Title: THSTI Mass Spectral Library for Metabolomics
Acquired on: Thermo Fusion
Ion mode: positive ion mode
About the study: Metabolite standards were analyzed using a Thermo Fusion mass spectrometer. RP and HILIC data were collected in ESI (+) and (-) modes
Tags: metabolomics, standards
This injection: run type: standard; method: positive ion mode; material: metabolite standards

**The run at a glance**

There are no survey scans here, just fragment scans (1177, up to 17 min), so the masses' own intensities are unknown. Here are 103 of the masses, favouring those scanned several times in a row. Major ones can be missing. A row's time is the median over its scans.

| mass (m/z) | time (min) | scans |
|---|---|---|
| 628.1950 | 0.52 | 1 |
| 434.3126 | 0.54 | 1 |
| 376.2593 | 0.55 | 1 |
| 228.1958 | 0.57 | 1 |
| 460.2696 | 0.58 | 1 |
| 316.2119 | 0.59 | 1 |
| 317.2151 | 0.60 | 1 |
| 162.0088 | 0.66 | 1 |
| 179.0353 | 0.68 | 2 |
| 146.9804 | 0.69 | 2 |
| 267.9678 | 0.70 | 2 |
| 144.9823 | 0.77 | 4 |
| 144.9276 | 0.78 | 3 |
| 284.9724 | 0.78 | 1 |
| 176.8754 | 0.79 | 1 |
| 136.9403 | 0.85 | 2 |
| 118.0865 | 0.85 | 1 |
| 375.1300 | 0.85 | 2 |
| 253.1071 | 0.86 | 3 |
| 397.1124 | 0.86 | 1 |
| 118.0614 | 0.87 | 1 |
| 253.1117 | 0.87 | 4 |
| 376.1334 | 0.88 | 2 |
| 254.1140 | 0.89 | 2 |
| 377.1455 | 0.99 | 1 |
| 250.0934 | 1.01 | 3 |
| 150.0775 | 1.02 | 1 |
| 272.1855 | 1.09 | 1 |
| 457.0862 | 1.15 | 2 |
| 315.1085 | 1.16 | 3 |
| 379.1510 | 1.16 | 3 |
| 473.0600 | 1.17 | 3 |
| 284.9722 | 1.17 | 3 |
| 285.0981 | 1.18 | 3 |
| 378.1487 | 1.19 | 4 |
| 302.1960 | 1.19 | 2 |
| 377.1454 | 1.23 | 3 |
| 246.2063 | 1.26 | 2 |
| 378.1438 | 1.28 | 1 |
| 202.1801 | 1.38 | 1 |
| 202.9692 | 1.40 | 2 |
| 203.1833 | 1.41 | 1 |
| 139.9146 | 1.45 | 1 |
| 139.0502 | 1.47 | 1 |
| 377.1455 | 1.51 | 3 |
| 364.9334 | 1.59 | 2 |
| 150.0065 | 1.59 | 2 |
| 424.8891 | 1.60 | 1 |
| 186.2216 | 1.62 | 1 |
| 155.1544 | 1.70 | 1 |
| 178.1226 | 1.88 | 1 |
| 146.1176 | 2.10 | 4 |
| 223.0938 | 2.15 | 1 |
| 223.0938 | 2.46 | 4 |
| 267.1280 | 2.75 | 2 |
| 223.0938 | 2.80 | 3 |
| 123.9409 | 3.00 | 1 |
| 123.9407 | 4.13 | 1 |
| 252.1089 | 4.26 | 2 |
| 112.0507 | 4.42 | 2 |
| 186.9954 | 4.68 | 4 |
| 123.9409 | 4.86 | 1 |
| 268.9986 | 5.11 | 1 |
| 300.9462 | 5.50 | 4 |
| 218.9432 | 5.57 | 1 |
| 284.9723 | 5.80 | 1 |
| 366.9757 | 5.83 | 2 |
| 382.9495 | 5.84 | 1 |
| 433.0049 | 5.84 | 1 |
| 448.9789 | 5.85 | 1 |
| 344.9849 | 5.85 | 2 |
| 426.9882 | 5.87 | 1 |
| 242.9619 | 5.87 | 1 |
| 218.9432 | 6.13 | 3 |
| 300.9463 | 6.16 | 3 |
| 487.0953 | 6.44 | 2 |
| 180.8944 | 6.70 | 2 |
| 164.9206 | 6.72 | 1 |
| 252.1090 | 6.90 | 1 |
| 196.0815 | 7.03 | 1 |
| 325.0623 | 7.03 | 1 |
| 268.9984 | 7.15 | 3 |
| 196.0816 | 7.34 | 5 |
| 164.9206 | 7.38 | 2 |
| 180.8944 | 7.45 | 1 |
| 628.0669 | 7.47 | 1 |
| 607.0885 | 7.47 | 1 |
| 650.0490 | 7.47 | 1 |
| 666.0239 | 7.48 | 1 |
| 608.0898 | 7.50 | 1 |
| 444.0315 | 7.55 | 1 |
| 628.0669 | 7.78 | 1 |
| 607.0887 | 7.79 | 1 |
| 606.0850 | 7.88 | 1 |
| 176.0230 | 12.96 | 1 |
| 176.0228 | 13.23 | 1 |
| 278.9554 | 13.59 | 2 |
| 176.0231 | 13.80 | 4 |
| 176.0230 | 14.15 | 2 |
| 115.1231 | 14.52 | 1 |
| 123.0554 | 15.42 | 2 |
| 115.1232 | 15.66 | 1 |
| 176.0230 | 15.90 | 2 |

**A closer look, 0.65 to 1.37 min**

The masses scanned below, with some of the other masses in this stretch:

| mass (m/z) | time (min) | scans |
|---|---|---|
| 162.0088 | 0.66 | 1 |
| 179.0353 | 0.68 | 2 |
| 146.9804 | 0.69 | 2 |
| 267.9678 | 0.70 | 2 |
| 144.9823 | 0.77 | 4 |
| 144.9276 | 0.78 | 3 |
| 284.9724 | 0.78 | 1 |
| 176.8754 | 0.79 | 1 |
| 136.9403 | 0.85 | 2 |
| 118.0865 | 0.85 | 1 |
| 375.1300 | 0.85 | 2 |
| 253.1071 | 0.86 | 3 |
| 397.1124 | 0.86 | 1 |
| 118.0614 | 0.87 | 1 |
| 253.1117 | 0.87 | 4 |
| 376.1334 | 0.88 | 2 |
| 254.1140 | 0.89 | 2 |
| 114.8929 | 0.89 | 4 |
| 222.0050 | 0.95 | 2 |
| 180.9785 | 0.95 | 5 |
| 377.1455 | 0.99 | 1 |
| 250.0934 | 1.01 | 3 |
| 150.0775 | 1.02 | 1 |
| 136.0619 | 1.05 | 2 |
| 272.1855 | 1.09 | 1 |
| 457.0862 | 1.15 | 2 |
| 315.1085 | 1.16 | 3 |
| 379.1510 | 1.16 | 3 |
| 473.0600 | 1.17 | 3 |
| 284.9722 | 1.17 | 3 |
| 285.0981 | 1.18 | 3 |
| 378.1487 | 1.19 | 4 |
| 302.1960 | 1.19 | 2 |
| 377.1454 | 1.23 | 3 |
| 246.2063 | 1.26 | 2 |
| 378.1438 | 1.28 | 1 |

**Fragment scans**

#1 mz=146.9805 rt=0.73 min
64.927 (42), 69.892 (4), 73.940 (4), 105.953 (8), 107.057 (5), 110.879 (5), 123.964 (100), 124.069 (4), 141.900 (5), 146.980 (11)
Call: Likely inorganic or metal-containing ion. Confidence 0.80.

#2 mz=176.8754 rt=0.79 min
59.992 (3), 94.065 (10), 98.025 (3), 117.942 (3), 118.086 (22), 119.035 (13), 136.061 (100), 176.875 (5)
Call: No confident formula. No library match.

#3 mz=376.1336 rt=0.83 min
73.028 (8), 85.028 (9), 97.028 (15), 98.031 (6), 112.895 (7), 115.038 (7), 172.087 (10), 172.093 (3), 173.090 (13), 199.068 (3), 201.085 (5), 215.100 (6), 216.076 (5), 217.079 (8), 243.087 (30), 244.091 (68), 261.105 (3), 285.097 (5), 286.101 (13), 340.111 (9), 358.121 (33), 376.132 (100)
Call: The ion is C17H19N4O6+. What was isolated is the M+1 isotope of that ion.

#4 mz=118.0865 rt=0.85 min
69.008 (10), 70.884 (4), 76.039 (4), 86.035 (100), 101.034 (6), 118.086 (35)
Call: Tentative composition C5H12NO2+.

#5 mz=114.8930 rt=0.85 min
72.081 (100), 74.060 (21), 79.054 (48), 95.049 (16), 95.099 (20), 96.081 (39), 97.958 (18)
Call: No confident formula. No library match.

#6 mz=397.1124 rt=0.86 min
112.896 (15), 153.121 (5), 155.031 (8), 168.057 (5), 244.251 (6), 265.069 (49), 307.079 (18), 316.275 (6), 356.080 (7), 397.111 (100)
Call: Ion C17H18N4NaO6+, likely [M+Na]+ of C17H18N4O6; structure open. Confidence 0.90. Class: Pteridines and derivatives.
Fragment ions:
  397.111 = C17H18N4NaO6+ precursor
  307.079 = C13H13N3O6+•
  265.069 = C11H14NaO6+
  168.057 = C12H8O+•
Candidates for C17H18N4O6 [M+Na]+, with the chance of each:
  Cc1cc2nc3c(=O)[nH]c(=O)nc-3n(CC(O)C(O)C(=O)CO)c2cc1C (23%)
  not listed (77%)

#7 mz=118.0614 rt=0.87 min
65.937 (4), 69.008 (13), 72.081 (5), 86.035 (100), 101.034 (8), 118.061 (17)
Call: Ion C3H8N3O2+, likely [M+H]+ of C3H7N3O2; structure open. Confidence 0.89.
Fragment ions:
  118.061 = C3H8N3O2+ precursor
  101.034 = C3H5N2O2+
  69.008 = C2HN2O+

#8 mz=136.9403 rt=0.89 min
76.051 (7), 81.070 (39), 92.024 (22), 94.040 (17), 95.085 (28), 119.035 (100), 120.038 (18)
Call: No confident formula. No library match.

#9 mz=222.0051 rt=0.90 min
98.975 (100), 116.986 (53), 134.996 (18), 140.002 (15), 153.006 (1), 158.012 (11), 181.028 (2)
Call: Probably not a sample metabolite as such: calcium adduct ion, CaC6H9NO4Na+. Confidence 0.94.

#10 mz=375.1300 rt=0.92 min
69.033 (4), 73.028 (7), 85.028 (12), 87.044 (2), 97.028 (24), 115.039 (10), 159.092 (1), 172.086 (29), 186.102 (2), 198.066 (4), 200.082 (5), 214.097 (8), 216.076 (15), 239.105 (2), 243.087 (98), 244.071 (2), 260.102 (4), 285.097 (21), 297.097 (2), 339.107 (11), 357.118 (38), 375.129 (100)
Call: Comes out with scan 6, and the two masses fit one molecule, C17H18N4O6, as [M+Na]+ there and [M+H]+ here. That would make the ion C17H19N4O6+.
Fragment ions:
  375.129 = C17H19N4O6+ precursor
  216.076 = C11H10N3O2+
  214.097 = C12H12N3O+
  200.082 = C11H10N3O+
  198.066 = C11H8N3O+
  172.086 = C10H10N3+
  115.039 = C5H7O3+
  97.028 = C5H5O2+
  85.028 = C4H5O2+
  73.028 = C3H5O2+
  69.033 = C4H5O+
Candidates for C17H18N4O6 [M+H]+, with the chance of each:
  Cc1cc2nc3c(=O)[nH]c(=O)nc-3n(CC(O)C(O)C(=O)CO)c2cc1C (27%)
  Cc1cc2nc3c(=O)[nH]c(=O)nc-3n(CC3OC(O)C(O)C3O)c2cc1C (6%)
  not listed (67%)

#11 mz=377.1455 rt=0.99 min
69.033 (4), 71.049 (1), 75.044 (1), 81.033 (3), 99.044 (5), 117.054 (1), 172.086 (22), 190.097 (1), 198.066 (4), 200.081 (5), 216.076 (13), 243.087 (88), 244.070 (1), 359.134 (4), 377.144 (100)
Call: [M+H]+ of Riboflavin (C17H20N4O6); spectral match. Cc1cc2nc3c(=O)[nH]c(=O)nc-3n(CC(O)C(O)C(O)CO)c2cc1C. (Organoheterocyclic compounds > Pteridines and derivatives).
Fragment ions:
  377.144 = C17H21N4O6+ precursor
  359.134 = C17H19N4O5+
  216.076 = C11H10N3O2+
  200.081 = C11H10N3O+
  198.066 = C11H8N3O+
  190.097 = C10H12N3O+
  172.086 = C10H10N3+
  117.054 = C5H9O3+
  99.044 = C5H7O2+
  81.033 = C5H5O+
  75.044 = C3H7O2+
  71.049 = C4H7O+
  69.033 = C4H5O+

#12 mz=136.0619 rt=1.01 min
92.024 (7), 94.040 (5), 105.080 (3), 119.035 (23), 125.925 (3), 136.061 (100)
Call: The ion is C5H6N5+. Confidence 1.00. Class: Imidazopyrimidines.
Fragment ions:
  136.061 = C5H6N5+ precursor
  119.035 = C5H3N4+
  94.040 = C4H4N3+
  92.024 = C4H2N3+

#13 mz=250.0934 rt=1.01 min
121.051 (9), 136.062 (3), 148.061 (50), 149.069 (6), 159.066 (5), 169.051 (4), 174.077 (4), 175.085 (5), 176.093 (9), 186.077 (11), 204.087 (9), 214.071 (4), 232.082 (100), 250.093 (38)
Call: Ion C10H12N5O3+, likely [M+H]+ of C10H11N5O3; structure open. Confidence 0.95.
Fragment ions:
  250.093 = C10H12N5O3+ precursor
  232.082 = C10H10N5O2+
  204.087 = C9H10N5O+
  186.077 = C9H8N5+
  176.093 = C8H10N5+
  174.077 = C8H8N5+
  169.051 = C9H5N4+
  159.066 = C8H7N4+
  148.061 = C6H6N5+
  121.051 = C5H5N4+
Candidates for C10H11N5O3 [M+H]+, with the chance of each:
  O=C(O)C(=CCNc1ncnc2nc[nH]c12)CO (in silico) (8%)
  8,5'-Cyclo-2'-deoxyadenosine, Nc1ncnc2c1nc1n2C2CC(O)C(O2)C1O (6%)
  not listed (86%)

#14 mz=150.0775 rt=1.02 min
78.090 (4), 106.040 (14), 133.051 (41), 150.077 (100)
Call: Ion C6H8N5+, likely [M+H]+ of C6H7N5; structure open. Confidence 0.98.
Fragment ions:
  150.077 = C6H8N5+ precursor
  133.051 = C6H5N4+
  106.040 = C5H4N3+
Candidates for C6H7N5 [M+H]+, with the chance of each:
  6-amino-9-methyl-9H-purin-9-ium, CN1C=Nc2c(N)ncnc21 (35%)
  7-Methyladenine, Cn1cnc2ncnc(N)c21 (4%)
  not listed (61%)

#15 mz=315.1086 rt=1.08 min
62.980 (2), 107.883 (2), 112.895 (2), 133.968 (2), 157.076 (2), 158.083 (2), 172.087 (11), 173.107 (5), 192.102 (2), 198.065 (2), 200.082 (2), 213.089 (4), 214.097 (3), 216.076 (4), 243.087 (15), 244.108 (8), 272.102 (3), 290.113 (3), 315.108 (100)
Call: Tentatively Cc1cc2nc3c(=O)[nH]c(=O)nc-3n(CCC(=O)O)c2cc1C (C15H14N4O4, [M+H]+). Confidence 0.56. Class: Pteridines and derivatives.
Fragment ions:
  315.108 = C15H15N4O4+ precursor
  244.108 = C13H14N3O2+
  243.087 = C12H11N4O2+
  214.097 = C12H12N3O+
  213.089 = C12H11N3O+•
  200.082 = C11H10N3O+
  173.107 = C11H13N2+
  172.087 = C10H10N3+
  158.083 = C10H10N2+•
  157.076 = C10H9N2+
Candidates for C15H14N4O4 [M+H]+, with the chance of each:
  Cc1cc2nc3c(=O)[nH]c(=O)nc-3n(CCC(=O)O)c2cc1C (56%)
  Cc1cc2nc3c(=O)[nH]c(=O)nc-3n(CC(O)C=O)c2cc1C (19%)
  not listed (25%)

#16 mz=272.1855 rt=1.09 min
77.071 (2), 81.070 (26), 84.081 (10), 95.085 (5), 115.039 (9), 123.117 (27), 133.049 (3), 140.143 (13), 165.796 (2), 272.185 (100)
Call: [M+H]+ of C14H25NO4; a weak lead is COC(=O)CCC(=O)OC1CC(C)(C)NC(C)(C)C1 or something close to it. Confidence 0.51.
Fragment ions:
  272.185 = C14H26NO4+ precursor
  140.143 = C9H18N+
  133.049 = C5H9O4+
  123.117 = C9H15+
  115.039 = C5H7O3+
  95.085 = C7H11+
  84.081 = C5H10N+
  81.070 = C6H9+
Candidates for C14H25NO4 [M+H]+, with the chance of each:
  COC(=O)CCC(=O)OC1CC(C)(C)NC(C)(C)C1 (38%)
  CC1(C)CC(OC(=O)CCCC(=O)O)CC(C)(C)N1 (37%)
  not listed (25%)

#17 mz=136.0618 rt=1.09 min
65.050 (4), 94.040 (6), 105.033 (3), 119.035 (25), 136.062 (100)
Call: The ion is C5H6N5+. Confidence 1.00. Class: Imidazopyrimidines.
Fragment ions:
  136.062 = C5H6N5+ precursor
  119.035 = C5H3N4+
  94.040 = C4H4N3+

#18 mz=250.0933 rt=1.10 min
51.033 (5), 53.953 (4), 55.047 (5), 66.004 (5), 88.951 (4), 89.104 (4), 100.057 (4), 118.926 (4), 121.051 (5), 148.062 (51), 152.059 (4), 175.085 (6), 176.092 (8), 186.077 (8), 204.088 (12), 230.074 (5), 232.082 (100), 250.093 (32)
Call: Ion C10H12N5O3+, likely [M+H]+ of C10H11N5O3; structure open. Confidence 0.93.
Fragment ions:
  250.093 = C10H12N5O3+ precursor
  232.082 = C10H10N5O2+
  204.088 = C9H10N5O+
  186.077 = C9H8N5+
  176.092 = C8H10N5+
  148.062 = C6H6N5+
  121.051 = C5H5N4+
Candidates for C10H11N5O3 [M+H]+, with the chance of each:
  O=C(O)C(=CCNc1ncnc2nc[nH]c12)CO (in silico) (8%)
  8,5'-Cyclo-2'-deoxyadenosine, Nc1ncnc2c1nc1n2C2CC(O)C(O2)C1O (6%)
  not listed (86%)

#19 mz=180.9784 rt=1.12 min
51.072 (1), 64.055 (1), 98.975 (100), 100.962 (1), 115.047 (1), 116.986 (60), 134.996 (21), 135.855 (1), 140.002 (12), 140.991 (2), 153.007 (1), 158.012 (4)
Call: Likely inorganic or metal-containing ion. Confidence 0.80.

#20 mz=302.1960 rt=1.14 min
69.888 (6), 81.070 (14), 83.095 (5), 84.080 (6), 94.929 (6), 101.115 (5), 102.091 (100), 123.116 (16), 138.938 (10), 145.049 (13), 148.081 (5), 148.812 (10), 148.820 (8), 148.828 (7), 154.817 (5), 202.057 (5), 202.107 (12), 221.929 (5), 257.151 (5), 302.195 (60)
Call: Ion C15H28NO5+, likely [M+H]+ of C15H27NO5; structure open. Confidence 0.82.
Fragment ions:
  302.195 = C15H28NO5+ precursor
  202.107 = C9H16NO4+
  145.049 = C6H9O4+
  123.116 = C9H15+
  102.091 = C5H12NO+
  84.080 = C5H10N+
  81.070 = C6H9+

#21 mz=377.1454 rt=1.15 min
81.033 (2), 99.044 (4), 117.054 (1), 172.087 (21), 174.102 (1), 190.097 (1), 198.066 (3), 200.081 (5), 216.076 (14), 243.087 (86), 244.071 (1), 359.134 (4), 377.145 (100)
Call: Level 2: Riboflavin | C17H20N4O6 | [M+H]+ | Cc1cc2c(cc1C)nc1c(=O)[nH]c(=O)nc-1n2CC(O)C(O)C(O)CO Regioisomers cannot be ruled out by MS2. (Organoheterocyclic compounds > Pteridines and derivatives).
Fragment ions:
  377.145 = C17H21N4O6+ precursor
  359.134 = C17H19N4O5+
  244.071 = C12H10N3O3+
  216.076 = C11H10N3O2+
  200.081 = C11H10N3O+
  190.097 = C10H12N3O+
  172.087 = C10H10N3+
  117.054 = C5H9O3+
  99.044 = C5H7O2+
  81.033 = C5H5O+

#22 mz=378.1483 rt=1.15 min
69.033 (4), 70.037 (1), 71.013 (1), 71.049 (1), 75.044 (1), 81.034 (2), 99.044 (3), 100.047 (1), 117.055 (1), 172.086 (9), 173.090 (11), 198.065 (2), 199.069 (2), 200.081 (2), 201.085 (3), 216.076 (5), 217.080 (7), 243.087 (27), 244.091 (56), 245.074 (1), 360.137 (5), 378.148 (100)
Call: Tentative composition C17H21N4O6+. What was isolated is the M+1 isotope of that ion.

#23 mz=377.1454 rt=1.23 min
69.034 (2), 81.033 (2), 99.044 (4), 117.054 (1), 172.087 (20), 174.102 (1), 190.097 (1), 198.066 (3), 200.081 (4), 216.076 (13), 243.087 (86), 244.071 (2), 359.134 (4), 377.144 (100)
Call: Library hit: Riboflavin; C17H20N4O6; [M+H]+; Cc1cc2nc3c(=O)[nH]c(=O)nc-3n(CC(O)C(O)C(O)CO)c2cc1C. Class: Organoheterocyclic compounds > Pteridines and derivatives.
Fragment ions:
  377.144 = C17H21N4O6+ precursor
  359.134 = C17H19N4O5+
  244.071 = C12H10N3O3+
  216.076 = C11H10N3O2+
  200.081 = C11H10N3O+
  190.097 = C10H12N3O+
  172.087 = C10H10N3+
  117.054 = C5H9O3+
  99.044 = C5H7O2+
  81.033 = C5H5O+
  69.034 = C4H5O+

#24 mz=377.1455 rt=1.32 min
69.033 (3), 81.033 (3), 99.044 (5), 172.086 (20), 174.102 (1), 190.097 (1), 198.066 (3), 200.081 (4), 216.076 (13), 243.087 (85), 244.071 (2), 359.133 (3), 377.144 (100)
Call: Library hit: Riboflavin; C17H20N4O6; [M+H]+; Cc1cc2nc3c(=O)[nH]c(=O)nc-3n(CC(O)C(O)C(O)CO)c2cc1C. No standard was run, so an isomer is possible. Compound class: Organoheterocyclic compounds / Pteridines and derivatives.
Fragment ions:
  377.144 = C17H21N4O6+ precursor
  216.076 = C11H10N3O2+
  200.081 = C11H10N3O+
  190.097 = C10H12N3O+
  172.086 = C10H10N3+
  99.044 = C5H7O2+
  81.033 = C5H5O+
  69.033 = C4H5O+

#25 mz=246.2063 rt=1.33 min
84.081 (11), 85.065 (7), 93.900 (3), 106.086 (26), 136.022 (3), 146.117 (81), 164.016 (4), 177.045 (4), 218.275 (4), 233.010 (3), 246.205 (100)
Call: Ion C13H28NO3+, likely [M+H]+ of C13H27NO3; structure open. Confidence 0.97.
Fragment ions:
  246.205 = C13H28NO3+ precursor
  146.117 = C7H16NO2+
  106.086 = C4H12NO2+
  85.065 = C5H9O+
  84.081 = C5H10N+
Candidates for C13H27NO3 [M+H]+, with the chance of each:
  CC1(C)CC(O)CC(C)(C)N1CCOCCO (in silico) (17%)
  CC(C)(O)CON1C(C)(C)CC(O)CC1(C)C (9%)
  not listed (74%)

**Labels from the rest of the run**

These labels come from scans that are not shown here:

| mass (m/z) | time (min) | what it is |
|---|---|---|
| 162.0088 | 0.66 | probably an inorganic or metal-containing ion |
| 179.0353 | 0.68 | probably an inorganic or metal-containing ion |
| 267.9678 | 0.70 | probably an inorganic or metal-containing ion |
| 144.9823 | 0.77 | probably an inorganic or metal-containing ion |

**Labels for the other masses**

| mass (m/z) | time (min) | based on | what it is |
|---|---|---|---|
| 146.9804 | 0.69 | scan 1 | probably an inorganic or metal-containing ion |
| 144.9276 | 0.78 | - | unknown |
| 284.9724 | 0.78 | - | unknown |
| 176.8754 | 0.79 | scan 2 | unknown |
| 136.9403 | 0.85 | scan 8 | unknown |
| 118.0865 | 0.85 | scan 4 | tentatively C5H12NO2+ |
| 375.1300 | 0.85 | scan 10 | probably C17H18N4O6 [M+H]+ |
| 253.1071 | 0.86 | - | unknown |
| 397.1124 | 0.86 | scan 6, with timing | probably [M+Na]+ of the molecule that gives 375.1300 (C17H18N4O6) |
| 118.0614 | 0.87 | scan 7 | probably C3H7N3O2 [M+H]+ |
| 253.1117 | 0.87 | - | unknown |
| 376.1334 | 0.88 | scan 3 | perhaps an isotope peak of C17H19N4O6+ |
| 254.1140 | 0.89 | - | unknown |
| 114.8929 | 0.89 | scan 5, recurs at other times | unknown (perhaps background, or a peak's tail) |
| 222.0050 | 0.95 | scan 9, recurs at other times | probably a calcium adduct ion (perhaps background, or a peak's tail) |
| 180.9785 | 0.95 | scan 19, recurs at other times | probably an inorganic or metal-containing ion (perhaps background, or a peak's tail) |
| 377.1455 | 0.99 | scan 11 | putatively Riboflavin, C17H20N4O6 [M+H]+ |
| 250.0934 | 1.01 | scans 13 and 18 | probably C10H11N5O3 [M+H]+ |
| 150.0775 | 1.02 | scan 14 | probably C6H7N5 [M+H]+ |
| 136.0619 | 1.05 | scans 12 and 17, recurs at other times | C5H6N5+ (perhaps background, or a peak's tail) |
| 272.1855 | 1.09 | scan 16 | tentatively COC(=O)CCC(=O)OC1CC(C)(C)NC(C)(C)C1 or an isomer, C14H25NO4 [M+H]+, usually a lab contaminant |
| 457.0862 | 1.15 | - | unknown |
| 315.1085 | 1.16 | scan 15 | tentatively Cc1cc2nc3c(=O)[nH]c(=O)nc-3n(CCC(=O)O)c2cc1C, C15H14N4O4 [M+H]+ |
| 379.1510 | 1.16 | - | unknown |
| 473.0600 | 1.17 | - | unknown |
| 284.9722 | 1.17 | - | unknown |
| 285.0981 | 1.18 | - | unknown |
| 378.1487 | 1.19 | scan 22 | perhaps an isotope peak of C17H21N4O6+ |
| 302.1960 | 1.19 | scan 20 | probably C15H27NO5 [M+H]+ |
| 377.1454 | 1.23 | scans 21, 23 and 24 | putatively Riboflavin, C17H20N4O6 [M+H]+ |
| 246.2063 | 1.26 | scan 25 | probably C13H27NO3 [M+H]+ |
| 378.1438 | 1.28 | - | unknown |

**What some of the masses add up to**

- At 0.85 min, 2 masses probably come from one molecule, C17H18N4O6: 375.1300 [M+H]+ and 397.1124 [M+Na]+.